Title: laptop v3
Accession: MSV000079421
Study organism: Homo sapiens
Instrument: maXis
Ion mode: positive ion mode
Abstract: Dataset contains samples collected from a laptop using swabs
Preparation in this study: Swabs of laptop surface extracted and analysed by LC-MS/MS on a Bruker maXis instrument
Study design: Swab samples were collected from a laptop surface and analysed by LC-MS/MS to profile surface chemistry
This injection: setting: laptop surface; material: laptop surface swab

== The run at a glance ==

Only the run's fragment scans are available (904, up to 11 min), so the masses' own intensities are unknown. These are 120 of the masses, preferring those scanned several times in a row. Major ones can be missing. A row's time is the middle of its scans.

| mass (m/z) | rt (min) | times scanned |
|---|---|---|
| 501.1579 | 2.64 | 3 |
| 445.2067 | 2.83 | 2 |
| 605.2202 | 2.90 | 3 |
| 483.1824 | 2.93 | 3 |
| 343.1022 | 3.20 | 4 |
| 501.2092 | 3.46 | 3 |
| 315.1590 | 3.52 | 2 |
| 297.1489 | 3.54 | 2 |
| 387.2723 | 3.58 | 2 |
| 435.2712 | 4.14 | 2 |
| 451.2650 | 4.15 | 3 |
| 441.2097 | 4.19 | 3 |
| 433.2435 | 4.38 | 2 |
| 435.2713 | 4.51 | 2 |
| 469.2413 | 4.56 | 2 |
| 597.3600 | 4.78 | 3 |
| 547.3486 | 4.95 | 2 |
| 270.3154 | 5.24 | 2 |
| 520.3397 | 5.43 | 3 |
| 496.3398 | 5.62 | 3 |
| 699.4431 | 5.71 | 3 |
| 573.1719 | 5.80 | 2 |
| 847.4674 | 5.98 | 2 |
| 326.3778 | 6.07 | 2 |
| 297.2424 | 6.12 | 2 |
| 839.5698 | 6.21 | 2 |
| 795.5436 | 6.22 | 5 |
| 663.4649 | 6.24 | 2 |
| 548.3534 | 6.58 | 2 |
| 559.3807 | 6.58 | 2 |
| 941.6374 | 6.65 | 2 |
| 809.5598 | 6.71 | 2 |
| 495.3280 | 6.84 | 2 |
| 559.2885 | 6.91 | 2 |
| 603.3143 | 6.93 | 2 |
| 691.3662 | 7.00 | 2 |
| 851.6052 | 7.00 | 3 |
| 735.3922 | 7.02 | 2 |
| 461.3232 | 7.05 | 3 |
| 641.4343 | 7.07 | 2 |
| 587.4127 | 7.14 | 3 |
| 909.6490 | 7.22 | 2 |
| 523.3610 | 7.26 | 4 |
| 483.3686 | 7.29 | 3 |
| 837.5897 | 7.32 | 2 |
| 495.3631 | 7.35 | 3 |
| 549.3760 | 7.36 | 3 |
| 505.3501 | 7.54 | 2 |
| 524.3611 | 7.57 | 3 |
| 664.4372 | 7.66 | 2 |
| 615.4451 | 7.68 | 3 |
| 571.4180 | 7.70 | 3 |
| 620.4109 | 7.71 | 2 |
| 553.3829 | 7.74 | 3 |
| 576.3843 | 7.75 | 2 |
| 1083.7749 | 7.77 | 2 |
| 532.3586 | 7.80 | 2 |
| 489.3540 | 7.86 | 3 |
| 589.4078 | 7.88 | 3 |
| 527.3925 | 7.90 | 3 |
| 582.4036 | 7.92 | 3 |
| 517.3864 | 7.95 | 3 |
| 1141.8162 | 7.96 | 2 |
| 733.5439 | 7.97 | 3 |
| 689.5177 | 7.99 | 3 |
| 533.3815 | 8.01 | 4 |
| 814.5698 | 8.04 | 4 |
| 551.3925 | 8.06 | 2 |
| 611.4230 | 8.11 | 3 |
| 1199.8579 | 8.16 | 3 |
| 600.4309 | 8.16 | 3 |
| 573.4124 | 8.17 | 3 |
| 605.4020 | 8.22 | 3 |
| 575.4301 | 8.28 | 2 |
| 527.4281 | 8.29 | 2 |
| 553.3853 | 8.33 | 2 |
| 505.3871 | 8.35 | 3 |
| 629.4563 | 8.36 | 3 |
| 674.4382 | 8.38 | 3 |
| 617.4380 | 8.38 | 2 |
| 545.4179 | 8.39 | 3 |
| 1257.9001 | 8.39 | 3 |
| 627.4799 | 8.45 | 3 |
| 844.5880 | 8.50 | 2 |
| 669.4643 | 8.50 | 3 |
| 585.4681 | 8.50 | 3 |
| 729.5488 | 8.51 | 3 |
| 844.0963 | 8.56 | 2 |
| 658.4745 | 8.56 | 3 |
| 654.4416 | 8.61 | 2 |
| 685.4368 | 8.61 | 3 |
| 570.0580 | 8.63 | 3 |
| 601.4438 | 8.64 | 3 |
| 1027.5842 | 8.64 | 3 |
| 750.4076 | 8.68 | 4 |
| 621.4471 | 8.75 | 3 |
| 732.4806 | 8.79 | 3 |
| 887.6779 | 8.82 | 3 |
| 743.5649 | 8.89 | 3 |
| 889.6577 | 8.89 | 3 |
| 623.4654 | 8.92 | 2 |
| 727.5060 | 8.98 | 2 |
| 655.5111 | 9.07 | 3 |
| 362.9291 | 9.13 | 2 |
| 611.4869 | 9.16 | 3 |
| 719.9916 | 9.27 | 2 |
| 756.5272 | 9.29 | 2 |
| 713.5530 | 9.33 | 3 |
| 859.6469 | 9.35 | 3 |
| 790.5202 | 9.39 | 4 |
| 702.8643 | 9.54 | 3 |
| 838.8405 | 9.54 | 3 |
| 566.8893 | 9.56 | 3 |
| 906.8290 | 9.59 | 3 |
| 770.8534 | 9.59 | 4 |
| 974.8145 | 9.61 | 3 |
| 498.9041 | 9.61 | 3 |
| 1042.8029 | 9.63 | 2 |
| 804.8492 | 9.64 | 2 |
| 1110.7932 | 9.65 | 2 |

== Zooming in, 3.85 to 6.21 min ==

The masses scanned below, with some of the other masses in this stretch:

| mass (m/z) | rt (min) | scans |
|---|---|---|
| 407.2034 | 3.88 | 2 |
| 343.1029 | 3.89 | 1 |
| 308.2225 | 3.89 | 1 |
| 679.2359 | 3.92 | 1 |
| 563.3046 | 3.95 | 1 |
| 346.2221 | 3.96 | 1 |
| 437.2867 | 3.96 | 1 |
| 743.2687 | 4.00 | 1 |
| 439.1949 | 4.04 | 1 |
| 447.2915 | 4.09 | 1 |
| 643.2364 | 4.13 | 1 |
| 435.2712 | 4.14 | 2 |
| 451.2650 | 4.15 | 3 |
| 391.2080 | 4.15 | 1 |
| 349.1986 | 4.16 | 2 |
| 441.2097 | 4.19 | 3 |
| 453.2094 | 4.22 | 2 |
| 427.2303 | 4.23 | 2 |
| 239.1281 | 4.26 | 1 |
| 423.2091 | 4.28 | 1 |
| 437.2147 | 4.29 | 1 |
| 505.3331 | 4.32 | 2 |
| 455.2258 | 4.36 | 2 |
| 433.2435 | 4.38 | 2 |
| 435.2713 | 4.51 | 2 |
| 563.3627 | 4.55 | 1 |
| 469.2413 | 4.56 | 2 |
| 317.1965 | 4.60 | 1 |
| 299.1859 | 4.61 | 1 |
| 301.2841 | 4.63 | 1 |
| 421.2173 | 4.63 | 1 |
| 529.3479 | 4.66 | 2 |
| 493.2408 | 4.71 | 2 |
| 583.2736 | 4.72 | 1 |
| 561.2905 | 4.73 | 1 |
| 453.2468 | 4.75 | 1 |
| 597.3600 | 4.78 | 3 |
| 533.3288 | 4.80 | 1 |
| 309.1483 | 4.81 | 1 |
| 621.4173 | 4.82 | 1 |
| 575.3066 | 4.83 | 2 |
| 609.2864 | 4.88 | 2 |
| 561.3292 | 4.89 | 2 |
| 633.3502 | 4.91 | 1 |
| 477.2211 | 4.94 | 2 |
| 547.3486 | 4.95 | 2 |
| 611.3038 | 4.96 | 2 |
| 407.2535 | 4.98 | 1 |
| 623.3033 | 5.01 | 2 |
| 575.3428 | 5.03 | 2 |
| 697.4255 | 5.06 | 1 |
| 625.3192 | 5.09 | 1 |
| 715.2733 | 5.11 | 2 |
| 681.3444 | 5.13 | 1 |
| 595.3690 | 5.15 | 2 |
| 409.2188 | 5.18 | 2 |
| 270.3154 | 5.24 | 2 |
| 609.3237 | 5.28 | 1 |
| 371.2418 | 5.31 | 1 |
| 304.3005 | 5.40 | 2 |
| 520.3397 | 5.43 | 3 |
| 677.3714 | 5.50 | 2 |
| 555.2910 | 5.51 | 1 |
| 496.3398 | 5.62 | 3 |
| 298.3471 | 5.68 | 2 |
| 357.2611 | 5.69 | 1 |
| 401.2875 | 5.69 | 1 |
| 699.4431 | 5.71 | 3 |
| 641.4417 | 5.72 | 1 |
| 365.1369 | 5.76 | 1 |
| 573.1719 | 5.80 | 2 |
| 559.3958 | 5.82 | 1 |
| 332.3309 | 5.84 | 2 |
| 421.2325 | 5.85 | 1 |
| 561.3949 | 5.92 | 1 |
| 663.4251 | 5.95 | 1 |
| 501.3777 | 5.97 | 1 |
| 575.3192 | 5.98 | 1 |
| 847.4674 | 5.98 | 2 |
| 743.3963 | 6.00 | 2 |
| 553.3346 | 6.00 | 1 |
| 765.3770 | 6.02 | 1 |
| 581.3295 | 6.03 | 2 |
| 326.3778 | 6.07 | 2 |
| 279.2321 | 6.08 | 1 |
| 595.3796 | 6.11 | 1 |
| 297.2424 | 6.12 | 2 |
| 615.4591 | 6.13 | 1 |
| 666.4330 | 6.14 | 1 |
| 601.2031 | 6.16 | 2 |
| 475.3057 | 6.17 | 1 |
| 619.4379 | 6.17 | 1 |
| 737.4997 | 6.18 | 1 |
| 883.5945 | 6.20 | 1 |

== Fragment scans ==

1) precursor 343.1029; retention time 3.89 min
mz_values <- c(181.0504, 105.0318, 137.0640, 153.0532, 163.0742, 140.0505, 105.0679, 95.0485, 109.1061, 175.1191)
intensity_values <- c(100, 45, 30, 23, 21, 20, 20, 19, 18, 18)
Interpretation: Neutral losses: C6H10O5 to 181.0504.

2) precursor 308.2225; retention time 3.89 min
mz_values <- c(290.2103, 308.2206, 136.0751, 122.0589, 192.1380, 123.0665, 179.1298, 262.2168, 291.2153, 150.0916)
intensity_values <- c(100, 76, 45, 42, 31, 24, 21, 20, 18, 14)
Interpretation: Likely formula C18H29NO3 ([M+H]+, ion C18H30NO3+). (p = 0.96).
Assigned peaks:
- 122.0589 C7H8NO+
- 136.0751 C8H10NO+
- 150.0916 C9H12NO+
- 179.1298 C11H17NO+•
- 192.1380 C12H18NO+
- 262.2168 C17H28NO+ (loss of CH2O2)
- 290.2103 C18H28NO2+ (loss of H2O)
- 308.2206 precursor

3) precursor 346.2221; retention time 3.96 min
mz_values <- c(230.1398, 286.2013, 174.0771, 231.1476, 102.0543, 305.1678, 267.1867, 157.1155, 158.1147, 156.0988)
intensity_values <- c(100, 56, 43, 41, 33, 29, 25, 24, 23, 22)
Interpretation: Neutral losses: C2H4O2 to 286.2013. Low-mass fragments fit 102.0543 C4H8NO2+. Ranked ion formulas (unconfirmed): C17H32NO6+ 0.17.

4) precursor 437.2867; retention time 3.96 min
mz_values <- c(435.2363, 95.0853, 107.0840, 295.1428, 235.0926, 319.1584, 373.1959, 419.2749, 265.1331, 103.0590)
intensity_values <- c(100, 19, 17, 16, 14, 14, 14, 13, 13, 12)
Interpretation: Neutral losses: H2O to 419.2749. Low-mass fragments fit 95.0853 C7H11+.

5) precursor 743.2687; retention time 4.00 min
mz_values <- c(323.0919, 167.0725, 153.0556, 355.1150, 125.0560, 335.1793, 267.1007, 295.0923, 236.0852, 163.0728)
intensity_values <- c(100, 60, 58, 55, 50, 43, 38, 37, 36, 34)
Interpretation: Low-mass fragments fit 153.0556 C8H9O3+.

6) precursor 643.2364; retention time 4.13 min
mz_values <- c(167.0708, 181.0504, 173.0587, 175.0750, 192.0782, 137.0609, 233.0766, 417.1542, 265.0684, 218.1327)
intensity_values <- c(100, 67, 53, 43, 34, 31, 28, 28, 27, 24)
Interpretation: Composition C33H39O13+; not identified further. A better scan would help confirm this.

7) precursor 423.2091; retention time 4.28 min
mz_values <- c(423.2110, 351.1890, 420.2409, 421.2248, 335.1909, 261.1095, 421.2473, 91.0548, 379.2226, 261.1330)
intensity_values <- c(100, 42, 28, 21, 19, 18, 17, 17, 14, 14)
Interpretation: Low-mass fragments fit 91.0548 C7H7+. Commonly read as 91.0548 (benzyl or tropylium), though other structures fit.

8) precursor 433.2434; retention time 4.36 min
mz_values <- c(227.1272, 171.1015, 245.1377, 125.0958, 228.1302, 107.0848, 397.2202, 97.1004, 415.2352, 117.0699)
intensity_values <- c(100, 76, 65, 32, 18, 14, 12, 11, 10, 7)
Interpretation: Ion formula probably C21H37O9+.
Assigned peaks:
- 97.1004 C7H13+
- 107.0848 C8H11+
- 117.0699 C9H9+
- 125.0958 C8H13O+
- 171.1015 C9H15O3+
- 227.1272 C12H19O4+
- 245.1377 C12H21O5+
- 397.2202 C21H33O7+ (loss of 2 H2O)

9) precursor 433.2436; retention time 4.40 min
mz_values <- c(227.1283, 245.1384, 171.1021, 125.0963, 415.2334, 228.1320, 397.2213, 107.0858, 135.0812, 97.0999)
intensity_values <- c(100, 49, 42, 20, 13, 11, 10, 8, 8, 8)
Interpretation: Ion formula probably C21H37O9+.
Assigned peaks:
- 107.0858 C8H11+
- 125.0963 C8H13O+
- 135.0812 C9H11O+
- 171.1021 C9H15O3+
- 227.1283 C12H19O4+
- 245.1384 C12H21O5+
- 397.2213 C21H33O7+ (loss of 2 H2O)
- 415.2334 C21H35O8+ (loss of H2O)

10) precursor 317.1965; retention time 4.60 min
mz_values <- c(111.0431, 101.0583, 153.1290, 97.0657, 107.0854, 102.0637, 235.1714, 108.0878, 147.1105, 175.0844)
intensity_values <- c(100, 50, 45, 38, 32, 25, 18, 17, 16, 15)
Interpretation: Ion formula probably C16H29O6+. Much of the strong signal is not assigned to this ion.

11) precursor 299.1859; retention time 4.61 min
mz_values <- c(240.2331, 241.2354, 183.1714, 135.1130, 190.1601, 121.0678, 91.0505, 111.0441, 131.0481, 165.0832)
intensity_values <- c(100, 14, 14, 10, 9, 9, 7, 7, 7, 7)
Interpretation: Ion formula probably C16H27O5+. A better scan would help confirm this. Much of the strong signal is not assigned to this ion.

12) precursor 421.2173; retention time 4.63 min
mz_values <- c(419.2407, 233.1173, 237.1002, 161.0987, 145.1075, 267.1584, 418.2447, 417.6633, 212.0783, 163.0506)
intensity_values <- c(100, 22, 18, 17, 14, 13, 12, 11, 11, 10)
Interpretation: Low-mass fragments fit 145.1075 C5H13N4O+.

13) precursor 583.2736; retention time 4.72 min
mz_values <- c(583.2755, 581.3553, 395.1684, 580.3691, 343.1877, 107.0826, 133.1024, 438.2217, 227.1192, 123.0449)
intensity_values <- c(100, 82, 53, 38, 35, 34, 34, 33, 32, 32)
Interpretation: Low-mass fragments fit 123.0449 C7H7O2+.

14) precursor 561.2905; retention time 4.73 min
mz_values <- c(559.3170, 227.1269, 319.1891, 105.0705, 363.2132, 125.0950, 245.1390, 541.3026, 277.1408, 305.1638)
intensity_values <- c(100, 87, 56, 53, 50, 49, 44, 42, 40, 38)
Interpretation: Low-mass fragments fit 105.0705 C8H9+.

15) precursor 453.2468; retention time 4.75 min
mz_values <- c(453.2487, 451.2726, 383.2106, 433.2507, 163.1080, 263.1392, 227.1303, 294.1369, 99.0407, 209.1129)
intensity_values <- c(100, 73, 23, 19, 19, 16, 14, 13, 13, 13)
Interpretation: Not annotated.

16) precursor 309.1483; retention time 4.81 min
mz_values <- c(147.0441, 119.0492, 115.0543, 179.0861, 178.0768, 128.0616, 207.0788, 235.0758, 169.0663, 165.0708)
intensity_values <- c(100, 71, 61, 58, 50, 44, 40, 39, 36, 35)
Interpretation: Composition C20H21O3+; not identified further. (p = 0.94).
Assigned peaks:
- 115.0543 C9H7+
- 119.0492 C8H7O+
- 128.0616 C10H8+•
- 147.0441 C9H7O2+
- 165.0708 C13H9+
- 178.0768 C14H10+•
- 179.0861 C14H11+
- 235.0758 C16H11O2+ (loss of C4H10O)

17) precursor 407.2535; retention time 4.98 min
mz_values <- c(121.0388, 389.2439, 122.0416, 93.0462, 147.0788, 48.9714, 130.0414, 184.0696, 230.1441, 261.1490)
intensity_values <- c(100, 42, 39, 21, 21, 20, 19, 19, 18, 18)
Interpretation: Ion formula probably C22H35N2O5+.

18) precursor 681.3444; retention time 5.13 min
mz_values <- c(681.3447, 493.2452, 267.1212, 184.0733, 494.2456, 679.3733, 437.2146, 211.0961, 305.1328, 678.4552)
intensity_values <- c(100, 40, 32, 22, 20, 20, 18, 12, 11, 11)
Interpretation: Not annotated.

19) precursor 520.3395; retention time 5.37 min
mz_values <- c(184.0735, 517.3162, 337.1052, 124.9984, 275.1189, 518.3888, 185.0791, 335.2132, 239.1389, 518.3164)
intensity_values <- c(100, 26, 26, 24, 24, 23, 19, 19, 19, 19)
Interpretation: Ion formula probably C26H51NO7P+.

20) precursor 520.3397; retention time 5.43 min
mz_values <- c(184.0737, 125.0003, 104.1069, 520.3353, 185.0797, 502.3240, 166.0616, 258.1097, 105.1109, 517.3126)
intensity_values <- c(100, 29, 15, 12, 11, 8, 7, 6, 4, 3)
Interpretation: [M+H]+ of LPC 18:2, C26H50NO7P (rule-based lipid annotation). The chain is known only by its carbons and double bonds.
Assigned peaks:
- 104.1069 C5H14NO+
- 125.0003 C2H6O4P+
- 166.0616 C5H13NO3P+
- 184.0737 C5H15NO4P+
- 258.1097 C8H21NO6P+
- 520.3353 precursor

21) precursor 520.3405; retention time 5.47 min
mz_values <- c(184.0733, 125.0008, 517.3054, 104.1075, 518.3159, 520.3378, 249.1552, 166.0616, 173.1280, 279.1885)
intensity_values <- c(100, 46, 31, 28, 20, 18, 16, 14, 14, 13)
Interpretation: Fragments are those of a lysophosphatidylcholine. Mass fits LPC 18:2, C26H50NO7P, as [M+H]+.
Assigned peaks:
- 104.1075 C5H14NO+
- 166.0616 C5H13NO3P+
- 184.0733 C5H15NO4P+
- 520.3378 precursor

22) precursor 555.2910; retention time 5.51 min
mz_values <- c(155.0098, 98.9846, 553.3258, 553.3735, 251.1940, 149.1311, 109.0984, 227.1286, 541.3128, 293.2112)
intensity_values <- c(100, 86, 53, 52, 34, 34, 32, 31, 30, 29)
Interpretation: Ion formula probably C25H48O11P+. This ion alone may not settle the call.

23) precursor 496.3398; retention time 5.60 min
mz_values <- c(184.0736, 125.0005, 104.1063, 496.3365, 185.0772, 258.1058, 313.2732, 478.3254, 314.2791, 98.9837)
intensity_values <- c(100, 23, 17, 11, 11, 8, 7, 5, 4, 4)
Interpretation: Fragments are those of a lysophosphatidylcholine. Mass fits LPC 16:0, C24H50NO7P, as [M+H]+. Branching and the place of the chain on the backbone are not determined.
Assigned peaks:
- 104.1063 C5H14NO+
- 125.0005 C2H6O4P+
- 184.0736 C5H15NO4P+
- 313.2732 C19H37O3+

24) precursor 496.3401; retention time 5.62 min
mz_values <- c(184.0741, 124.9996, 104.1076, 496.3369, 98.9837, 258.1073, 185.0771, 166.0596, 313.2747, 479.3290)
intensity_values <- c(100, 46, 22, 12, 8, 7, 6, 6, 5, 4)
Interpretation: Fragments are those of a lysophosphatidylcholine. Mass fits LPC 16:0, C24H50NO7P, as [M+H]+. The spectrum gives chain length, not branching or attachment site.
Assigned peaks:
- 98.9837 H4O4P+
- 104.1076 C5H14NO+
- 124.9996 C2H6O4P+
- 184.0741 C5H15NO4P+
- 313.2747 C19H37O3+
- 496.3369 precursor

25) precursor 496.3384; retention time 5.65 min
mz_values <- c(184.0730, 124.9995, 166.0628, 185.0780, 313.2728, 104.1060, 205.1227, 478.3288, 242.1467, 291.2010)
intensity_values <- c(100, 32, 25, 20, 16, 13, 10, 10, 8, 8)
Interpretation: [M+H]+ of LPC 16:0, C24H50NO7P (rule-based lipid annotation).
Assigned peaks:
- 104.1060 C5H14NO+
- 124.9995 C2H6O4P+
- 166.0628 C5H13NO3P+
- 184.0730 C5H15NO4P+
- 205.1227 C13H17O2+
- 313.2728 C19H37O3+
- 478.3288 C24H49NO6P+ (loss of H2O)

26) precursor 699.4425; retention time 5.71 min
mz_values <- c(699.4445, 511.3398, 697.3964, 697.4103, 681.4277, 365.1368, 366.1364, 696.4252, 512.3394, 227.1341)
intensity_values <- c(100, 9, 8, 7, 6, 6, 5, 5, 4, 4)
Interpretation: No confident match or formula.

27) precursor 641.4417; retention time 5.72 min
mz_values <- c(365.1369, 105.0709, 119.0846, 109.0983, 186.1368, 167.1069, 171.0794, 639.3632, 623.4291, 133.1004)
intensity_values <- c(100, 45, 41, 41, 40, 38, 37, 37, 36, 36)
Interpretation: Ion formula probably C39H61O7+. Much of the strong signal is not assigned to this ion.

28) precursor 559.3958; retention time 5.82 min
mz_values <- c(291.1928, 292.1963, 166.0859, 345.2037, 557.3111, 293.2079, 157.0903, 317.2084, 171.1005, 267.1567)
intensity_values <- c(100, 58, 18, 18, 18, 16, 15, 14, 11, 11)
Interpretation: Unassigned.

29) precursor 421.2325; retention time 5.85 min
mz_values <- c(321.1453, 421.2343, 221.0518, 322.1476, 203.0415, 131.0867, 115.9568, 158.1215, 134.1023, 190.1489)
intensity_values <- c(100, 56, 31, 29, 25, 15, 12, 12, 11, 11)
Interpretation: Composition C18H39NaO7P+; not identified further. A better scan would help confirm this.

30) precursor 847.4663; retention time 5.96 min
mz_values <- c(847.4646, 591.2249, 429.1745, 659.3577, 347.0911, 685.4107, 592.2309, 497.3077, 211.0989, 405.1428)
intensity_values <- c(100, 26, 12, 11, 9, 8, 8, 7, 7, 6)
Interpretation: Neutral losses: C6H10O5 to 685.4107.

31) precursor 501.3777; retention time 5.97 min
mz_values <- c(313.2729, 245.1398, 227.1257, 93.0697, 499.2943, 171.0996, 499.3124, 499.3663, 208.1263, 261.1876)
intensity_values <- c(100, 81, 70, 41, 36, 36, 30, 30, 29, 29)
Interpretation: Low-mass fragments fit 93.0697 C7H9+.

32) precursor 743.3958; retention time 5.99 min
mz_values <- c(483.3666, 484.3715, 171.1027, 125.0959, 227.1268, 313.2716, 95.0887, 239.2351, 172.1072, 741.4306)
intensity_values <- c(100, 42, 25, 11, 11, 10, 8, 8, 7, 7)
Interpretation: Likely the lipid PI 25:1;O2 (C34H63O15P, [M+H]+). A better scan would help confirm this. (p = 0.77).
Assigned peaks:
- 125.0959 C8H13O+
- 227.1268 C12H19O4+
- 313.2716 C19H37O3+
- 483.3666 C28H51O6+

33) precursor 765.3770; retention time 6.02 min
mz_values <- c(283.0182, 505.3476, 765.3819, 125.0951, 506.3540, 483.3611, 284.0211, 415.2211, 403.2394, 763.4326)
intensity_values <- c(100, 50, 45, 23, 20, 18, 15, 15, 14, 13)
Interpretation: Comes out with scan 32, and the two masses fit one molecule, C34H63O15P, as [M+H]+ there and [M+Na]+ here. Likely the lipid PI 25:1;O2 (C34H63O15P, [M+Na]+). A better scan would help confirm this. (p = 0.70).
Assigned peaks:
- 125.0951 C8H13O+
- 283.0182 C6H13NaO9P+
- 415.2211 C19H37NaO6P+
- 505.3476 C28H50NaO6+
- 765.3819 precursor

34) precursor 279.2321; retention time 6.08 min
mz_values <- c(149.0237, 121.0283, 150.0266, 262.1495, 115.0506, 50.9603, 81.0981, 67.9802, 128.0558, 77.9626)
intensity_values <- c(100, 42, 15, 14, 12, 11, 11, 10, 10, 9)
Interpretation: Ion formula probably C18H31O2+. A better scan would help confirm this. Much of the strong signal is not assigned to this ion.

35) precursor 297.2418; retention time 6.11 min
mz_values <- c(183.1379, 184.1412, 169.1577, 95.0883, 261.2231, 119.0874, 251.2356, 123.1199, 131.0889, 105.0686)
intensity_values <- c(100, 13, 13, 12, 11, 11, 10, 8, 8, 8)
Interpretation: Composition C18H33O3+; not identified further. (p = 0.98).
Assigned peaks:
- 169.1577 C11H21O+
- 183.1379 C11H19O2+
- 251.2356 C17H31O+ (loss of CH2O2)

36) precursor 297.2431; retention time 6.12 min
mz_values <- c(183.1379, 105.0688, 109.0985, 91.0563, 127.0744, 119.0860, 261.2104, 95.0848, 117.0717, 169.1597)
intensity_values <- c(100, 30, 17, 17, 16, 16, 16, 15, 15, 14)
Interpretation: Composition C18H33O3+; not identified further. (p = 0.97).
Assigned peaks:
- 95.0848 C7H11+
- 105.0688 C8H9+
- 119.0860 C9H11+
- 127.0744 C7H11O2+
- 169.1597 C11H21O+
- 183.1379 C11H19O2+

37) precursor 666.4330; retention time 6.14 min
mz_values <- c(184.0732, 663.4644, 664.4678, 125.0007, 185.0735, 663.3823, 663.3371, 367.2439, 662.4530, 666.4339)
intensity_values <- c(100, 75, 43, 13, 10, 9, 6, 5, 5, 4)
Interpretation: Composition C33H65NO10P+; not identified further. A better scan would help confirm this.

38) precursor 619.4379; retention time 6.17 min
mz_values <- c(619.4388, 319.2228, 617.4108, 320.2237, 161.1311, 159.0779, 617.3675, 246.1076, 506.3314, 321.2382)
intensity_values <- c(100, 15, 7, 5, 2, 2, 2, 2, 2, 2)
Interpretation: No annotation.

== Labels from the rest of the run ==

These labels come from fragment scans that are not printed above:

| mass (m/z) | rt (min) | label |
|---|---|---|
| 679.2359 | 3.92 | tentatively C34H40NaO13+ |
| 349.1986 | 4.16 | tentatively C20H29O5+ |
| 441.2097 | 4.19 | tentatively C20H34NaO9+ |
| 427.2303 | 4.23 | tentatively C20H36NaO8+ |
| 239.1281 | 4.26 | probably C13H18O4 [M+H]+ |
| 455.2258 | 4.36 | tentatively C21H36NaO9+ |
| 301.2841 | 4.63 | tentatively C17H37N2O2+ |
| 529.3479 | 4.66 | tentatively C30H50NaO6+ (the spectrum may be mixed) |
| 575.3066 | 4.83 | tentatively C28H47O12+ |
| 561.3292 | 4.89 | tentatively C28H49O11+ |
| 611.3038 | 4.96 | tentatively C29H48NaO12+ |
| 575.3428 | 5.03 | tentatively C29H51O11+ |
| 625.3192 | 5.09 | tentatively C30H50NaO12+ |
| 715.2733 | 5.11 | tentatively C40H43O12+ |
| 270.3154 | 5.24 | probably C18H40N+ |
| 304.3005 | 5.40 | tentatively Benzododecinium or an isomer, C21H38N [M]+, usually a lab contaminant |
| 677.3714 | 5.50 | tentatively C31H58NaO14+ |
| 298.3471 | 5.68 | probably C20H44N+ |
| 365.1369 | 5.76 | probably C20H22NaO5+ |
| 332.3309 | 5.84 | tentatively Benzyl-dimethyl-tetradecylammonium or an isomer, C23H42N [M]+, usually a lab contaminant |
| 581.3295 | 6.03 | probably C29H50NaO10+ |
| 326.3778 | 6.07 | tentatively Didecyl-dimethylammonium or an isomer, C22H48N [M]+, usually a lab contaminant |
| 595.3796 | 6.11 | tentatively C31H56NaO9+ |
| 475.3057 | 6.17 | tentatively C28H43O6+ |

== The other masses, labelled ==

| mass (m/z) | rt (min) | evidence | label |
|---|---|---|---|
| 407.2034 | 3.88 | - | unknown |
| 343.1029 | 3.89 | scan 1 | unknown |
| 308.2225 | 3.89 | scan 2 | probably C18H29NO3 [M+H]+ |
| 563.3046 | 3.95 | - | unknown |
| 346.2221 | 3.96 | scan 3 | unknown |
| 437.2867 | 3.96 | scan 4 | unknown |
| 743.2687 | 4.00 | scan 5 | unknown |
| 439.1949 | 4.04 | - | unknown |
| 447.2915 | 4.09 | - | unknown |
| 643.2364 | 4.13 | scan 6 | probably C33H39O13+ |
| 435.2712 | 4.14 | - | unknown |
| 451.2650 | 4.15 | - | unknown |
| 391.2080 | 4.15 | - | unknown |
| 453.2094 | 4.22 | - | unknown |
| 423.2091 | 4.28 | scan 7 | unknown |
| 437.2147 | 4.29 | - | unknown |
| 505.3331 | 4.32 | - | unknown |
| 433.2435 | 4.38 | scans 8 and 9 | tentatively C21H37O9+ |
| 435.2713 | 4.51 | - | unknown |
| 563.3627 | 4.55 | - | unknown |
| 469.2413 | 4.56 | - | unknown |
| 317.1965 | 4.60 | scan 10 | tentatively C16H29O6+ (the spectrum may be mixed) |
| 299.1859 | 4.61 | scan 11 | tentatively C16H27O5+ (the spectrum may be mixed) |
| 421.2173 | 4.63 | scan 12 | unknown |
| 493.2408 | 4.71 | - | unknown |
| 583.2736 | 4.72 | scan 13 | unknown |
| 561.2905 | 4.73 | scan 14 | unknown |
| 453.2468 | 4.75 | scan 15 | unknown |
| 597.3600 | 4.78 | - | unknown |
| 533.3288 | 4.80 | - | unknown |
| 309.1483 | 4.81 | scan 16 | C20H21O3+ |
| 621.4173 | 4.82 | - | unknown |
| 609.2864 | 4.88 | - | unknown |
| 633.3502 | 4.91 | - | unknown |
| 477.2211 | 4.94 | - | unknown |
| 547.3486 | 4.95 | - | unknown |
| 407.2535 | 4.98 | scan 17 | tentatively C22H35N2O5+ |
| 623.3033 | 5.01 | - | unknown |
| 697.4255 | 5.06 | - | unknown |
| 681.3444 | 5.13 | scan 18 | unknown |
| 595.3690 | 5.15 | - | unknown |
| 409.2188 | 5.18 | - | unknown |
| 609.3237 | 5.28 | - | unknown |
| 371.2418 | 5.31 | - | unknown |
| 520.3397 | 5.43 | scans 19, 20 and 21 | LPC 18:2, C26H50NO7P [M+H]+ |
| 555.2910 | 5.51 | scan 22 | tentatively C25H48O11P+ |
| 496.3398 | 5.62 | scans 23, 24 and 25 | LPC 16:0, C24H50NO7P [M+H]+ |
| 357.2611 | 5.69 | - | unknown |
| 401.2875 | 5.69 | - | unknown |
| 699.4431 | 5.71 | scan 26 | unknown |
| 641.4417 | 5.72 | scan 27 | tentatively C39H61O7+ (the spectrum may be mixed) |
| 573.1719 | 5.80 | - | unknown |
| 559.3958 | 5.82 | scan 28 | unknown |
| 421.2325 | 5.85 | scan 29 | probably C18H39NaO7P+ |
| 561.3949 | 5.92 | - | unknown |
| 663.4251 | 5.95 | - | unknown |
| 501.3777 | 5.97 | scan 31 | unknown |
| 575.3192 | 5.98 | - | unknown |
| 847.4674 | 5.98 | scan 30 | unknown |
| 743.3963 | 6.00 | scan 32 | likely PI 25:1;O2, C34H63O15P [M+H]+ |
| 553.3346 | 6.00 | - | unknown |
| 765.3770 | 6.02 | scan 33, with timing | probably [M+Na]+ of the molecule that gives 743.3963 (likely PI 25:1;O2) |
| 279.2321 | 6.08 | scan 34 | tentatively C18H31O2+ (the spectrum may be mixed) |
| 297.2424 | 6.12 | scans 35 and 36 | C18H33O3+ |
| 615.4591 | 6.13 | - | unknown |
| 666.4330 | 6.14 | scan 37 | probably C33H65NO10P+ |
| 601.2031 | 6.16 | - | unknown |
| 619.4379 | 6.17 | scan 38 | unknown |
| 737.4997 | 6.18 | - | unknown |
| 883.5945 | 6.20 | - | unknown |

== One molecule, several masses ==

- At 6.00 min, 2 masses probably come from one molecule, likely PI 25:1;O2 (C34H63O15P): 743.3963 [M+H]+ and 765.3770 [M+Na]+.